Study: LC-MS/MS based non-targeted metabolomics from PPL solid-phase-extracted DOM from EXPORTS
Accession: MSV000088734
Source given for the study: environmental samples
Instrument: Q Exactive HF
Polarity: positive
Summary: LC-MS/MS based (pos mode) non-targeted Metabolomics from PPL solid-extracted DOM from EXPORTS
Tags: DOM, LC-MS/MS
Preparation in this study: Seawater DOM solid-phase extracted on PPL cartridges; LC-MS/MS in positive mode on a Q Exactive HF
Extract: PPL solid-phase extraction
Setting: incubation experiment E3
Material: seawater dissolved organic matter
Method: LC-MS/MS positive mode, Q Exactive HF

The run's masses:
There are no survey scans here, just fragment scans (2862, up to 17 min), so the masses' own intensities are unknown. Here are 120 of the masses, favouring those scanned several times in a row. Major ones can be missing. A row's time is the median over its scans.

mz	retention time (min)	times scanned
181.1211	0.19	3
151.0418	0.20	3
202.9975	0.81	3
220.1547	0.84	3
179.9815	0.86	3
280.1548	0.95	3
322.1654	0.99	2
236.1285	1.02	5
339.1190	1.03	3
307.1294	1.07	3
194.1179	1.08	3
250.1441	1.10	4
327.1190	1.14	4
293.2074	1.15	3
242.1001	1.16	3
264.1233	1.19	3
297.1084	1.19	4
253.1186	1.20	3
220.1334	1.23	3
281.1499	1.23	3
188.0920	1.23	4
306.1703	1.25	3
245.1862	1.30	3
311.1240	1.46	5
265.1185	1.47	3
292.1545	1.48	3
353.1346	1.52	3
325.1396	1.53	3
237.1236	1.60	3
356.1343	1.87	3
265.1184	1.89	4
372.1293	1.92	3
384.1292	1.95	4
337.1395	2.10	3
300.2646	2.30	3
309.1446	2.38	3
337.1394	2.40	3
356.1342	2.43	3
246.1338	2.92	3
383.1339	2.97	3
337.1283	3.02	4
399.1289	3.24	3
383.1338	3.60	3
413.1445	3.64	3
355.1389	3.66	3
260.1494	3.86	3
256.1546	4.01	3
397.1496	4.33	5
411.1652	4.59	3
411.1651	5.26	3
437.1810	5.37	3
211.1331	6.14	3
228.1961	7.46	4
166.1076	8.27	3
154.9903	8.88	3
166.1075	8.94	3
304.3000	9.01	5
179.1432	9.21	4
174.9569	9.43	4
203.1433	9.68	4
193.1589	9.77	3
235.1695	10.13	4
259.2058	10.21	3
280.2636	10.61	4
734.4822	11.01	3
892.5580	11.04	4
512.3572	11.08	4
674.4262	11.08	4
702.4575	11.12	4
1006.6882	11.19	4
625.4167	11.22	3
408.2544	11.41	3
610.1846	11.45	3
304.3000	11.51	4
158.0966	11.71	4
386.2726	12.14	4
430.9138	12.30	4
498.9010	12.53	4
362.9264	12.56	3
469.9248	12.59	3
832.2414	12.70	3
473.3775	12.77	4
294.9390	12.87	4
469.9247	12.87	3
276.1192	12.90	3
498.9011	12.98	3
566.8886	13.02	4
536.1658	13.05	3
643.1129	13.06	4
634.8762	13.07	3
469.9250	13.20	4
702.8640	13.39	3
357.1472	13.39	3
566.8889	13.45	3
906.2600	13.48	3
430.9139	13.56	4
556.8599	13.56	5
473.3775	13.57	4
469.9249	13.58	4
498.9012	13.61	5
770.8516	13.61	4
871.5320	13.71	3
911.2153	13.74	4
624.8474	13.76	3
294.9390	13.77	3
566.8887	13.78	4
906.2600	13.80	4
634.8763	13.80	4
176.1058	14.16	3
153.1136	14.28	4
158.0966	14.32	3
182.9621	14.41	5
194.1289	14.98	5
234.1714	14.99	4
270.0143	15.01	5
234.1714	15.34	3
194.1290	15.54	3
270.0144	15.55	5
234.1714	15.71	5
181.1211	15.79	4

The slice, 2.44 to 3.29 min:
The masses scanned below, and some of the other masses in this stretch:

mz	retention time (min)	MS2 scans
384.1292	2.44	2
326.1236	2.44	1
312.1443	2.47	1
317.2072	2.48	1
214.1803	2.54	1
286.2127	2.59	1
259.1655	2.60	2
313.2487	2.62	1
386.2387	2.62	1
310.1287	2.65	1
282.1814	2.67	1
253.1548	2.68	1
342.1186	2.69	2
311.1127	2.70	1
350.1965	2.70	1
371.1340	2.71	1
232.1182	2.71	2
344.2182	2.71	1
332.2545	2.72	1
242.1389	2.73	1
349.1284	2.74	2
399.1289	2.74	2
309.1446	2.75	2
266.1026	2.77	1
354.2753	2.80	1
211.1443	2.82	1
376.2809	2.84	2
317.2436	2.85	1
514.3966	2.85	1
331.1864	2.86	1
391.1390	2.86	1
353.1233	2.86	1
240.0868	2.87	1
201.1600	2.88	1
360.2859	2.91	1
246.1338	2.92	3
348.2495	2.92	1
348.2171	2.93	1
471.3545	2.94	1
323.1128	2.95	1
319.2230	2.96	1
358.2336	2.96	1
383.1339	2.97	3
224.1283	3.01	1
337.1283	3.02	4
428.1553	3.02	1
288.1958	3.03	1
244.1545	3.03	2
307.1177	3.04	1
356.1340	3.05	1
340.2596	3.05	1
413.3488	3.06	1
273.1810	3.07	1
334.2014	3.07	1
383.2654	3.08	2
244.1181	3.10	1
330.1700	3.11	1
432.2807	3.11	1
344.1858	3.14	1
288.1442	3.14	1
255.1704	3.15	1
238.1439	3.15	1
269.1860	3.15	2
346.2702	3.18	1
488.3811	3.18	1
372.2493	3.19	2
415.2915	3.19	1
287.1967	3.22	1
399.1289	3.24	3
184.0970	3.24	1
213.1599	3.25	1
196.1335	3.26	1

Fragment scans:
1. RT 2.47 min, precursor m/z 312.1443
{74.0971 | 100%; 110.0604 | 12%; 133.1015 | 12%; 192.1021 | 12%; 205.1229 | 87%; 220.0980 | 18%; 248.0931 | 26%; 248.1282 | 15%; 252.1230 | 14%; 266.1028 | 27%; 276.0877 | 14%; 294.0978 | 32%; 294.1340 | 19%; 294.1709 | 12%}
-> The ion is C15H22NO6+.
Possible structures for C15H21NO6 [M+H]+ (probability): Domoic acid, CC(=CC=CC(C)C(=O)O)C1CNC(C(=O)O)C1CC(=O)O: 0.09; CC(C)CC(NC(Cc1ccc(O)c(O)c1)C(=O)O)C(=O)O: 0.06; O=C(O)CC(C(=O)O)N(C(=O)C1CCCCC1)C(=O)C1CC1 (in silico): 0.03; not listed: 0.82
Peak formulas, by exact mass: 294.1340 C15H20NO5+ loss of H2O; 266.1028 C13H16NO5+ loss of C2H6O; 252.1230 C13H18NO4+ loss of C2H4O2; 248.1282 C14H18NO3+ loss of CH2O2 + H2O; 248.0931 C13H14NO4+; 220.0980 C12H14NO3+ loss of C3H8O3; 205.1229 C13H17O2+; 192.1021 C11H14NO2+; 133.1015 C10H13+; 110.0604 C6H8NO+; 74.0971 C4H12N+

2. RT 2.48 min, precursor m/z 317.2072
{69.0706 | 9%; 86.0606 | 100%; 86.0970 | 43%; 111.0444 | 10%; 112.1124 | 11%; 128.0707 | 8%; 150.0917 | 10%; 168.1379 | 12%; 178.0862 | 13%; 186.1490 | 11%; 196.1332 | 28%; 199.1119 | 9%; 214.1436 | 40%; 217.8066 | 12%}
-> Likely formula C15H28N2O5 ([M+H]+, ion C15H29N2O5+).
Peak formulas, by exact mass: 214.1436 C11H20NO3+; 199.1119 C14H15O+; 196.1332 C11H18NO2+; 186.1490 C10H20NO2+; 168.1379 C10H18NO+; 150.0917 C9H12NO+; 128.0707 C6H10NO2+; 112.1124 C7H14N+; 111.0444 C6H7O2+; 86.0970 C5H12N+; 86.0606 C4H8NO+; 69.0706 C5H9+

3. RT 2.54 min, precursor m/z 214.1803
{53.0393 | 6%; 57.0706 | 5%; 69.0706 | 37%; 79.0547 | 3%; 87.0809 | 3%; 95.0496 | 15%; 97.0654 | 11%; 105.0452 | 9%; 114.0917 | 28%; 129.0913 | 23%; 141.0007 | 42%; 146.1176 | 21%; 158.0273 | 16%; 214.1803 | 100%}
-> Likely formula C12H23NO2 ([M+H]+, ion C12H24NO2+).
Peak formulas, by exact mass: 214.1803 C12H24NO2+ precursor; 146.1176 C7H16NO2+ loss of C5H8; 129.0913 C7H13O2+ loss of C5H11N; 114.0917 C6H12NO+; 97.0654 C6H9O+; 95.0496 C6H7O+; 87.0809 C5H11O+; 79.0547 C6H7+; 69.0706 C5H9+; 57.0706 C4H9+; 53.0393 C4H5+

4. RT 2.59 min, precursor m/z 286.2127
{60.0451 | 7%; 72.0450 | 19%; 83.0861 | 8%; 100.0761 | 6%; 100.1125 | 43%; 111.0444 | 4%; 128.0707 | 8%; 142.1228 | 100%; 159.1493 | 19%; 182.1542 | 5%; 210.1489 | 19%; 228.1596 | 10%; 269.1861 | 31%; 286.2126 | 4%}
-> The ion is C14H28N3O3+.
Peak formulas, by exact mass: 286.2126 C14H28N3O3+ precursor; 269.1861 C14H25N2O3+ loss of NH3; 228.1596 C12H22NO3+ loss of C2H6N2; 210.1489 C12H20NO2+ loss of C2H8N2O; 182.1542 C11H20NO+; 159.1493 C8H19N2O+; 142.1228 C8H16NO+; 128.0707 C6H10NO2+; 111.0444 C6H7O2+; 100.1125 C6H14N+; 100.0761 C5H10NO+; 83.0861 C6H11+; 72.0450 C3H6NO+; 60.0451 C2H6NO+

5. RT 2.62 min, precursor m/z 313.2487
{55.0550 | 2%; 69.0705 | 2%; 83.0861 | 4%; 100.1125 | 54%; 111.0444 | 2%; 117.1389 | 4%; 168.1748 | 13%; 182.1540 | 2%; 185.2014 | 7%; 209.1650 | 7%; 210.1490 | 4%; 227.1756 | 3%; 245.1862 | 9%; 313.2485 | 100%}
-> Likely formula C17H32N2O3 ([M+H]+, ion C17H33N2O3+). Likely class: Fatty Acyls.
Possible structures for C17H32N2O3 [M+H]+ (probability): O=C(O)CCCCC(=O)NCCCCCCNC1CCCC1 (in silico): 0.17; not listed: 0.83
Peak formulas, by exact mass: 313.2485 C17H33N2O3+ precursor; 245.1862 C12H25N2O3+ loss of C5H8; 227.1756 C12H23N2O2+ loss of C5H10O; 210.1490 C12H20NO2+; 209.1650 C12H21N2O+; 185.2014 C11H25N2+; 168.1748 C11H22N+; 117.1389 C6H17N2+; 100.1125 C6H14N+; 83.0861 C6H11+; 55.0550 C4H7+

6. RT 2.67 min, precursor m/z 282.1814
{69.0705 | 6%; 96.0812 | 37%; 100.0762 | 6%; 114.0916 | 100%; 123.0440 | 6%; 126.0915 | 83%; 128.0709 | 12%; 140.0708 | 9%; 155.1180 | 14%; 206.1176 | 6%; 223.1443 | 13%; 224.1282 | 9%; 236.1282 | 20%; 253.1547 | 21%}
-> Ion formula probably C14H24N3O3+.
Peak formulas, by exact mass: 253.1547 C13H21N2O3+ loss of CH3N; 236.1282 C13H18NO3+ loss of CH6N2; 224.1282 C12H18NO3+ loss of C2H6N2; 223.1443 C12H19N2O2+ loss of C2H5NO; 206.1176 C12H16NO2+ loss of C2H8N2O; 155.1180 C8H15N2O+; 140.0708 C7H10NO2+; 128.0709 C6H10NO2+; 126.0915 C7H12NO+; 123.0440 C7H7O2+; 114.0916 C6H12NO+; 100.0762 C5H10NO+; 96.0812 C6H10N+; 69.0705 C5H9+

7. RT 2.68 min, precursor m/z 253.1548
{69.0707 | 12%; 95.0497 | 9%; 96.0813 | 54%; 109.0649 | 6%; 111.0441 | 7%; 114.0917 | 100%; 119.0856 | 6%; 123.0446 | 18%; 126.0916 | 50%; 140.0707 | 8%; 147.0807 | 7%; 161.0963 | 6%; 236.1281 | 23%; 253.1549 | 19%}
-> The ion is C13H21N2O3+.
Peak formulas, by exact mass: 253.1549 C13H21N2O3+ precursor; 236.1281 C13H18NO3+ loss of NH3; 161.0963 C11H13O+ loss of C2H8N2O2; 147.0807 C10H11O+; 140.0707 C7H10NO2+; 126.0916 C7H12NO+; 123.0446 C7H7O2+; 119.0856 C9H11+; 114.0917 C6H12NO+; 111.0441 C6H7O2+; 109.0649 C7H9O+; 96.0813 C6H10N+; 95.0497 C6H7O+; 69.0707 C5H9+

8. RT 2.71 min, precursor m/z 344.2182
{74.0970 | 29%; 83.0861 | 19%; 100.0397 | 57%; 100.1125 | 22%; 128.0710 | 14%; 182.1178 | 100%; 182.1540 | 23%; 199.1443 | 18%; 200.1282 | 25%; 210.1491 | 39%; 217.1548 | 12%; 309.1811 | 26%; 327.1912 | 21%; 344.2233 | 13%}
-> Likely formula C16H29N3O5 ([M+H]+, ion C16H30N3O5+).
Peak formulas, by exact mass: 344.2233 C16H30N3O5+ precursor; 309.1811 C16H25N2O4+ loss of H2O + NH3; 217.1548 C10H21N2O3+; 210.1491 C12H20NO2+; 200.1282 C10H18NO3+; 199.1443 C10H19N2O2+; 182.1540 C11H20NO+; 182.1178 C10H16NO2+; 128.0710 C6H10NO2+; 100.1125 C6H14N+; 100.0397 C4H6NO2+; 83.0861 C6H11+; 74.0970 C4H12N+

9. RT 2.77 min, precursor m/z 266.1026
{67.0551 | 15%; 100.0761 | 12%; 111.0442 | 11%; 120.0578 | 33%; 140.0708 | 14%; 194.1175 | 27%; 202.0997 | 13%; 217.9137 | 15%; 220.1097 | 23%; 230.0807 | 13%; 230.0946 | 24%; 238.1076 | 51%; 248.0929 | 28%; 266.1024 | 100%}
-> The ion is C13H16NO5+.
Peak formulas, by exact mass: 266.1024 C13H16NO5+ precursor; 248.0929 C13H14NO4+ loss of H2O; 238.1076 C12H16NO4+ loss of CO; 194.1175 C11H16NO2+ loss of C2O3; 140.0708 C7H10NO2+; 120.0578 C8H8O+•; 111.0442 C6H7O2+; 100.0761 C5H10NO+; 67.0551 C5H7+

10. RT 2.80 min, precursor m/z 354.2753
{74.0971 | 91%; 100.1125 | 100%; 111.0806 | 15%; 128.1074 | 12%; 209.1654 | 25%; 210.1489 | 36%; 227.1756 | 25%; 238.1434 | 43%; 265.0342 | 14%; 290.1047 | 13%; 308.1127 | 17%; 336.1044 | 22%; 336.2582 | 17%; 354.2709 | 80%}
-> Small ions: 128.1074 C7H14NO+, 111.0806 C7H11O+, 100.1125 C6H14N+, 74.0971 C4H12N+. No formula scored well. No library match.

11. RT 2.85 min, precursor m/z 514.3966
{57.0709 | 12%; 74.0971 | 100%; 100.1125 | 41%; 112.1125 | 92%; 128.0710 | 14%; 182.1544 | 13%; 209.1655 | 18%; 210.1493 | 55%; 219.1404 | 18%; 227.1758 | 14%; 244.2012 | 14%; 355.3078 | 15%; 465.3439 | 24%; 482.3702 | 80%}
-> Small ions: 128.0710 C6H10NO2+, 112.1125 C7H14N+, 100.1125 C6H14N+, 74.0971 C4H12N+. No formula scored well. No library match.

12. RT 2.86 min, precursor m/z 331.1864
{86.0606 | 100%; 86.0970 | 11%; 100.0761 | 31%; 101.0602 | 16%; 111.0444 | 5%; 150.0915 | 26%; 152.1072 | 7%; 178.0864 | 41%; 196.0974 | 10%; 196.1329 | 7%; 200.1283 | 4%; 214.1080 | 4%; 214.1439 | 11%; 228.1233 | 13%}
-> Likely formula C15H26N2O6 ([M+H]+, ion C15H27N2O6+).
Possible structures for C15H26N2O6 [M+H]+ (probability): O=C(O)CCCNC(=O)CCCCCC(=O)NCCCC(=O)O: 0.10; not listed: 0.90
Peak formulas, by exact mass: 228.1233 C11H18NO4+; 214.1439 C11H20NO3+; 200.1283 C10H18NO3+; 196.0974 C10H14NO3+; 178.0864 C10H12NO2+; 152.1072 C9H14NO+; 150.0915 C9H12NO+; 111.0444 C6H7O2+; 101.0602 C5H9O2+; 100.0761 C5H10NO+; 86.0970 C5H12N+; 86.0606 C4H8NO+

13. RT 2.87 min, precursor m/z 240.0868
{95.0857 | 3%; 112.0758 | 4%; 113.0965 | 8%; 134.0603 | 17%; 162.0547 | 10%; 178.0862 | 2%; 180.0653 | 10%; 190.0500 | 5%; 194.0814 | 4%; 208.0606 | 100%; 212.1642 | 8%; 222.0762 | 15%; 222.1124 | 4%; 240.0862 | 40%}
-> Likely formula C11H13NO5 ([M+H]+, ion C11H14NO5+).
Peak formulas, by exact mass: 240.0862 C11H14NO5+ precursor; 222.0762 C11H12NO4+ loss of H2O; 208.0606 C10H10NO4+ loss of CH4O; 190.0500 C10H8NO3+; 180.0653 C9H10NO3+ loss of C2H4O2; 162.0547 C9H8NO2+ loss of C2H6O3; 134.0603 C8H8NO+

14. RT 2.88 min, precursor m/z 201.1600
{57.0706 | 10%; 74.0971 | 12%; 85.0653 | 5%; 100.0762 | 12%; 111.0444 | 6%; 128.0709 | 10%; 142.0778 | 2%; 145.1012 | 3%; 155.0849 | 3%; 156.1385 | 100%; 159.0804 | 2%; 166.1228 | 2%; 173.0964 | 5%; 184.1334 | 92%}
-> Likely formula C10H20N2O2 ([M+H]+, ion C10H21N2O2+).
Possible structures for C10H20N2O2 [M+H]+ (probability): N'-butylhexanediamide, CCCCNC(=O)CCCCC(N)=O: 0.27; not listed: 0.73
Peak formulas, by exact mass: 184.1334 C10H18NO2+ loss of NH3; 156.1385 C9H18NO+ loss of CH3NO; 128.0709 C6H10NO2+ loss of C4H11N; 100.0762 C5H10NO+; 85.0653 C5H9O+; 74.0971 C4H12N+; 57.0706 C4H9+

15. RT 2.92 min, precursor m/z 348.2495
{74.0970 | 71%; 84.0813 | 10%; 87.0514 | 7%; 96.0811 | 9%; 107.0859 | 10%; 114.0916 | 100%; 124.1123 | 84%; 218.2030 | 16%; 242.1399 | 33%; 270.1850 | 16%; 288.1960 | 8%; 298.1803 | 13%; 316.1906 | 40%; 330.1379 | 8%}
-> Ion formula probably C16H34N3O5+. Another ion of the same compound would help confirm this.
Peak formulas, by exact mass: 124.1123 C8H14N+; 114.0916 C6H12NO+; 107.0859 C8H11+; 96.0811 C6H10N+; 84.0813 C5H10N+; 74.0970 C4H12N+

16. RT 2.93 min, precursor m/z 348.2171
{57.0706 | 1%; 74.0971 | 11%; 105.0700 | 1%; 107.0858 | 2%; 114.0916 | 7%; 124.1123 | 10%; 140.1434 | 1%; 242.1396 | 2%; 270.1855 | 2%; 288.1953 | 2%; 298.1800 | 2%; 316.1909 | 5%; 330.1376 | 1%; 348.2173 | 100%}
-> The ion is C20H30NO4+.
Peak formulas, by exact mass: 348.2173 C20H30NO4+ precursor; 270.1855 C18H24NO+ loss of C2H6O3; 242.1396 C12H20NO4+; 140.1434 C9H18N+; 124.1123 C8H14N+; 114.0916 C6H12NO+; 107.0858 C8H11+; 105.0700 C8H9+; 74.0971 C4H12N+; 57.0706 C4H9+

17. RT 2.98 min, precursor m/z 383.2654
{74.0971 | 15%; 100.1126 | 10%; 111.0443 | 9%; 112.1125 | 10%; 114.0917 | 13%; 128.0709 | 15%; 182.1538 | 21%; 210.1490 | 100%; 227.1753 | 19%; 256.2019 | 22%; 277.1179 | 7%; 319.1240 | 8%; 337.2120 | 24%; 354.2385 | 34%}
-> Likely formula C19H34N4O4 ([M+H]+, ion C19H35N4O4+). A better scan would help confirm this.
Peak formulas, by exact mass: 227.1753 C12H23N2O2+; 210.1490 C12H20NO2+; 182.1538 C11H20NO+; 128.0709 C6H10NO2+; 114.0917 C6H12NO+; 112.1125 C7H14N+; 111.0443 C6H7O2+; 100.1126 C6H14N+; 74.0971 C4H12N+

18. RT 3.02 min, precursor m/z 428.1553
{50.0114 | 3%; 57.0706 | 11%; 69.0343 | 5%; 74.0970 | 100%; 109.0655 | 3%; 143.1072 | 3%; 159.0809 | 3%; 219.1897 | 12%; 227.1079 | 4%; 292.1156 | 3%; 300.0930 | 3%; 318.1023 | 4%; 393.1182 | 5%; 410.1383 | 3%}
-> The ion is C19H26NO10+. Another ion of the same compound would help confirm this.
Peak formulas, by exact mass: 227.1079 C15H15O2+; 69.0343 C4H5O+; 57.0706 C4H9+

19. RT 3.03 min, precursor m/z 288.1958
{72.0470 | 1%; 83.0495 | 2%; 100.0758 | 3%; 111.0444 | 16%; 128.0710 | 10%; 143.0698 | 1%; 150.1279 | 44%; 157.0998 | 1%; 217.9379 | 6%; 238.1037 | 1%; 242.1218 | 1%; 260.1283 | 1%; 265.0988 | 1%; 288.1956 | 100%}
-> The ion is C18H26NO2+.
Peak formulas, by exact mass: 288.1956 C18H26NO2+ precursor; 150.1279 C10H16N+; 128.0710 C6H10NO2+; 111.0444 C6H7O2+; 100.0758 C5H10NO+; 83.0495 C5H7O+

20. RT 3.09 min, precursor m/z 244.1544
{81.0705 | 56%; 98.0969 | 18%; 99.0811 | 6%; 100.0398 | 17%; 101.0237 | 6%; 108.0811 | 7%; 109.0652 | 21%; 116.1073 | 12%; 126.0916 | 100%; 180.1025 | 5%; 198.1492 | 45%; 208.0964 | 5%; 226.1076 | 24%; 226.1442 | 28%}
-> The ion is C12H22NO4+.
Peak formulas, by exact mass: 226.1442 C12H20NO3+ loss of H2O; 198.1492 C11H20NO2+ loss of CH2O2; 180.1025 C10H14NO2+; 126.0916 C7H12NO+; 116.1073 C6H14NO+; 109.0652 C7H9O+; 108.0811 C7H10N+; 101.0237 C4H5O3+; 100.0398 C4H6NO2+; 99.0811 C6H11O+; 98.0969 C6H12N+; 81.0705 C6H9+

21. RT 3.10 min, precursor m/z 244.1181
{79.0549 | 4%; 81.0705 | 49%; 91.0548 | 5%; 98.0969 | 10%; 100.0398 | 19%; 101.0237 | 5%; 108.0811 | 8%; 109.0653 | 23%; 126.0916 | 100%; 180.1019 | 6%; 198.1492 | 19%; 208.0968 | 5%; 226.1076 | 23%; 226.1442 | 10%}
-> The ion is C11H18NO5+.
Peak formulas, by exact mass: 226.1076 C11H16NO4+ loss of H2O; 208.0968 C11H14NO3+ loss of 2 H2O; 180.1019 C10H14NO2+ loss of CH2O2 + H2O; 126.0916 C7H12NO+; 109.0653 C7H9O+; 108.0811 C7H10N+; 101.0237 C4H5O3+; 100.0398 C4H6NO2+; 98.0969 C6H12N+; 91.0548 C7H7+; 81.0705 C6H9+; 79.0549 C6H7+

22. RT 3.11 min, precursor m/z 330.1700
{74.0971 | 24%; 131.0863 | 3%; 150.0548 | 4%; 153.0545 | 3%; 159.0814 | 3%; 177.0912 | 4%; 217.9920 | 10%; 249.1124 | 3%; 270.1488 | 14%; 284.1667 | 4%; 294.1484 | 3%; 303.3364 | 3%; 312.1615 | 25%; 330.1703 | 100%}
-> The ion is C19H24NO4+.
Peak formulas, by exact mass: 330.1703 C19H24NO4+ precursor; 312.1615 C19H22NO3+ loss of H2O; 249.1124 C14H17O4+ loss of C5H7N; 177.0912 C11H13O2+; 159.0814 C11H11O+; 153.0545 C8H9O3+; 150.0548 C8H8NO2+; 131.0863 C10H11+; 74.0971 C4H12N+

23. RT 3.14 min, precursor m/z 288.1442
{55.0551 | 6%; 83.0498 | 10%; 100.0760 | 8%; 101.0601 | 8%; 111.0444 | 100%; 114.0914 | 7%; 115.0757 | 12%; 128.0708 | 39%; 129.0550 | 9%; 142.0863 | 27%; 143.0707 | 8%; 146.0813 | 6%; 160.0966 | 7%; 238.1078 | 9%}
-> Likely formula C13H21NO6 ([M+H]+, ion C13H22NO6+).
Peak formulas, by exact mass: 238.1078 C12H16NO4+; 160.0966 C7H14NO3+; 146.0813 C6H12NO3+; 143.0707 C7H11O3+; 142.0863 C7H12NO2+; 129.0550 C6H9O3+; 128.0708 C6H10NO2+; 115.0757 C6H11O2+; 114.0914 C6H12NO+; 111.0444 C6H7O2+; 101.0601 C5H9O2+; 100.0760 C5H10NO+; 83.0498 C5H7O+; 55.0551 C4H7+

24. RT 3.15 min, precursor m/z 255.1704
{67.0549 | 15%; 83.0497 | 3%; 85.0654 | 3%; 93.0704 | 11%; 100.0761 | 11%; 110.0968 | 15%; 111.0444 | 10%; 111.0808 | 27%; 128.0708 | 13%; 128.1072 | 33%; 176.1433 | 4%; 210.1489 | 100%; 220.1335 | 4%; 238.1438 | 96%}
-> The ion is C13H23N2O3+.
Peak formulas, by exact mass: 238.1438 C13H20NO3+ loss of NH3; 220.1335 C13H18NO2+ loss of H2O + NH3; 210.1489 C12H20NO2+ loss of CH3NO; 128.1072 C7H14NO+; 128.0708 C6H10NO2+; 111.0808 C7H11O+; 111.0444 C6H7O2+; 110.0968 C7H12N+; 100.0761 C5H10NO+; 93.0704 C7H9+; 67.0549 C5H7+

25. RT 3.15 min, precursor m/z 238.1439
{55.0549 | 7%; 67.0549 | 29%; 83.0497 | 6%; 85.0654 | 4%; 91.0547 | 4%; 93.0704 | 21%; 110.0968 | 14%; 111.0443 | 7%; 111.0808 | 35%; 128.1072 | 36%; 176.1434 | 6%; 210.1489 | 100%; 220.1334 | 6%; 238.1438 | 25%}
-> The ion is C13H20NO3+.
Peak formulas, by exact mass: 238.1438 C13H20NO3+ precursor; 220.1334 C13H18NO2+ loss of H2O; 210.1489 C12H20NO2+ loss of CO; 176.1434 C12H18N+ loss of CH2O3; 128.1072 C7H14NO+; 111.0808 C7H11O+; 111.0443 C6H7O2+; 110.0968 C7H12N+; 93.0704 C7H9+; 91.0547 C7H7+; 83.0497 C5H7O+; 67.0549 C5H7+; 55.0549 C4H7+

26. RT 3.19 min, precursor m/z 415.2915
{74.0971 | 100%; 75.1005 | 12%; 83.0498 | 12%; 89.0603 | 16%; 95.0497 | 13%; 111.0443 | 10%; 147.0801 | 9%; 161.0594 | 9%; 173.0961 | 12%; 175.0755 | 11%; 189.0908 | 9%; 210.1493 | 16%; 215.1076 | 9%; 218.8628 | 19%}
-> The ion is C20H39N4O5+. A better scan would help confirm this.
Peak formulas, by exact mass: 215.1076 C14H15O2+; 210.1493 C12H20NO2+; 175.0755 C11H11O2+; 173.0961 C12H13O+; 161.0594 C10H9O2+; 111.0443 C6H7O2+; 95.0497 C6H7O+; 83.0498 C5H7O+; 74.0971 C4H12N+

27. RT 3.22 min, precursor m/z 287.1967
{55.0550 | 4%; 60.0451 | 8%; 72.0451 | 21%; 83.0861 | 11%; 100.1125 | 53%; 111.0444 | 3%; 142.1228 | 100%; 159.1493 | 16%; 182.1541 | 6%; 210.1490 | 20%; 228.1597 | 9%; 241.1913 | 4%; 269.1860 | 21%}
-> The ion is C14H27N2O4+.
Peak formulas, by exact mass: 269.1860 C14H25N2O3+ loss of H2O; 228.1597 C12H22NO3+ loss of C2H5NO; 210.1490 C12H20NO2+ loss of C2H7NO2; 182.1541 C11H20NO+; 159.1493 C8H19N2O+; 142.1228 C8H16NO+; 100.1125 C6H14N+; 83.0861 C6H11+; 72.0451 C3H6NO+; 60.0451 C2H6NO+; 55.0550 C4H7+

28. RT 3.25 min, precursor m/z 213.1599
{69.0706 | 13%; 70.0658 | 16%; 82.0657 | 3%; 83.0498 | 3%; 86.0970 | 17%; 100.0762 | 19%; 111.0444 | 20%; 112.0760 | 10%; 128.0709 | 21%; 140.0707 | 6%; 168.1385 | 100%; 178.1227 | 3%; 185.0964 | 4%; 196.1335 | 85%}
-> The ion is C11H21N2O2+.
Peak formulas, by exact mass: 196.1335 C11H18NO2+ loss of NH3; 168.1385 C10H18NO+ loss of CH3NO; 140.0707 C7H10NO2+ loss of C4H11N; 128.0709 C6H10NO2+ loss of C5H11N; 112.0760 C6H10NO+; 111.0444 C6H7O2+; 100.0762 C5H10NO+; 86.0970 C5H12N+; 70.0658 C4H8N+; 69.0706 C5H9+

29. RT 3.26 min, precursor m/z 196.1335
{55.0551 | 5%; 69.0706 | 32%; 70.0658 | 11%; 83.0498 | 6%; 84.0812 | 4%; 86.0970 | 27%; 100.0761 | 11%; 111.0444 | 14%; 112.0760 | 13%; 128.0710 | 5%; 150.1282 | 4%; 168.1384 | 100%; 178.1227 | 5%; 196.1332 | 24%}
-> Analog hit: N-Vinylcaprolactam | C=CN1CCCCCC1=O | [M+H]+ | delta +56.0262 | +C3H4O. So [M+H]+ of C11H17NO2. Treat the relationship as a lead only.
Peak formulas, by exact mass: 196.1332 C11H18NO2+ precursor; 178.1227 C11H16NO+ loss of H2O; 168.1384 C10H18NO+ loss of CO; 128.0710 C6H10NO2+ loss of C5H8; 112.0760 C6H10NO+ loss of C5H8O; 111.0444 C6H7O2+ loss of C5H11N; 100.0761 C5H10NO+ loss of C6H8O; 84.0812 C5H10N+; 70.0658 C4H8N+; 69.0706 C5H9+; 55.0551 C4H7+

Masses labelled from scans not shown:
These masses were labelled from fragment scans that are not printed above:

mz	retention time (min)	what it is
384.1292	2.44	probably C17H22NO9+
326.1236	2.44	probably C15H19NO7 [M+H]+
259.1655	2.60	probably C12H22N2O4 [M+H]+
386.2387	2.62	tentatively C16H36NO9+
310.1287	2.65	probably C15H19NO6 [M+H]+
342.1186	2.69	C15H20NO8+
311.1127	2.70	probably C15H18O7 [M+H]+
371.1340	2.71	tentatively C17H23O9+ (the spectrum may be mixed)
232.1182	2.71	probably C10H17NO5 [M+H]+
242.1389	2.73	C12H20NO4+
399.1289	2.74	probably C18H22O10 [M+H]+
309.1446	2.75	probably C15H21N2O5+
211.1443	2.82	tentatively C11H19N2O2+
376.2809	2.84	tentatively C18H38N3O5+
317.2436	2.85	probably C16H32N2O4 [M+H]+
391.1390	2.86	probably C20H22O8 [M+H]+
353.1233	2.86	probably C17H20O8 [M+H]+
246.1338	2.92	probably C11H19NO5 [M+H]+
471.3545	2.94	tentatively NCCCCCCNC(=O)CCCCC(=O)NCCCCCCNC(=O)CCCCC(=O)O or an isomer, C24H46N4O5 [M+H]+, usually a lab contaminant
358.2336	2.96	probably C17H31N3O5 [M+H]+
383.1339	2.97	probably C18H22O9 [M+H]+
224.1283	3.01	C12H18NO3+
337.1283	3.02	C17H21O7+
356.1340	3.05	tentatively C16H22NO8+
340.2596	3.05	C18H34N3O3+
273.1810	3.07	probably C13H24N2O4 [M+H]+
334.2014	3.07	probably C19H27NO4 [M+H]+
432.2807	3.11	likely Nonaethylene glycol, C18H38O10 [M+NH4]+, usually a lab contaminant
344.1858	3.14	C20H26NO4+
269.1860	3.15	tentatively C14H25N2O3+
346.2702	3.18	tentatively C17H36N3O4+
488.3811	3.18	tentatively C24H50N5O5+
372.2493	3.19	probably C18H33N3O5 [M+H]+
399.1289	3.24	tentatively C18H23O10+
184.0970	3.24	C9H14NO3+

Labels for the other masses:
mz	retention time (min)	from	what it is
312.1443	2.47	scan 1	C15H22NO6+
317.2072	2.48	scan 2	probably C15H28N2O5 [M+H]+
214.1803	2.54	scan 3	probably C12H23NO2 [M+H]+
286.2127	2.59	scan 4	C14H28N3O3+
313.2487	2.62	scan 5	probably C17H32N2O3 [M+H]+
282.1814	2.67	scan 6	tentatively C14H24N3O3+
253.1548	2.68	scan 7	C13H21N2O3+
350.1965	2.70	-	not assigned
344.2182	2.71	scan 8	probably C16H29N3O5 [M+H]+
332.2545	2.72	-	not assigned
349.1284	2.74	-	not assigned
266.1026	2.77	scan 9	C13H16NO5+
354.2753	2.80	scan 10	not assigned
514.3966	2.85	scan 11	not assigned
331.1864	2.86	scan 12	probably C15H26N2O6 [M+H]+
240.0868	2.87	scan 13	probably C11H13NO5 [M+H]+
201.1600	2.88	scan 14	probably C10H20N2O2 [M+H]+
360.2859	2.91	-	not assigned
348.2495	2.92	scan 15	tentatively C16H34N3O5+
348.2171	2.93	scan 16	C20H30NO4+
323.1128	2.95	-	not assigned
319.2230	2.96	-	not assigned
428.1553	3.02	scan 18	probably C19H26NO10+
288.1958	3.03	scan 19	C18H26NO2+
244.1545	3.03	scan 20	C12H22NO4+
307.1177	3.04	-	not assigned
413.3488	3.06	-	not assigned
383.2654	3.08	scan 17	probably C19H34N4O4 [M+H]+
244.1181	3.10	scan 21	C11H18NO5+
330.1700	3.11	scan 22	C19H24NO4+
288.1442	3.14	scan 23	probably C13H21NO6 [M+H]+
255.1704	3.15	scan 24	C13H23N2O3+
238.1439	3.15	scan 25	C13H20NO3+
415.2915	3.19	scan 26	probably C20H39N4O5+
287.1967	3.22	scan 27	C14H27N2O4+
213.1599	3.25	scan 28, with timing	probably [M+NH4]+ of the molecule that gives 196.1335 (C11H17NO2)
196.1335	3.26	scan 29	probably C11H17NO2 [M+H]+

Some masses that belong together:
- At 3.26 min, 2 masses probably come from one molecule, C11H17NO2: 196.1335 [M+H]+ and 213.1599 [M+NH4]+.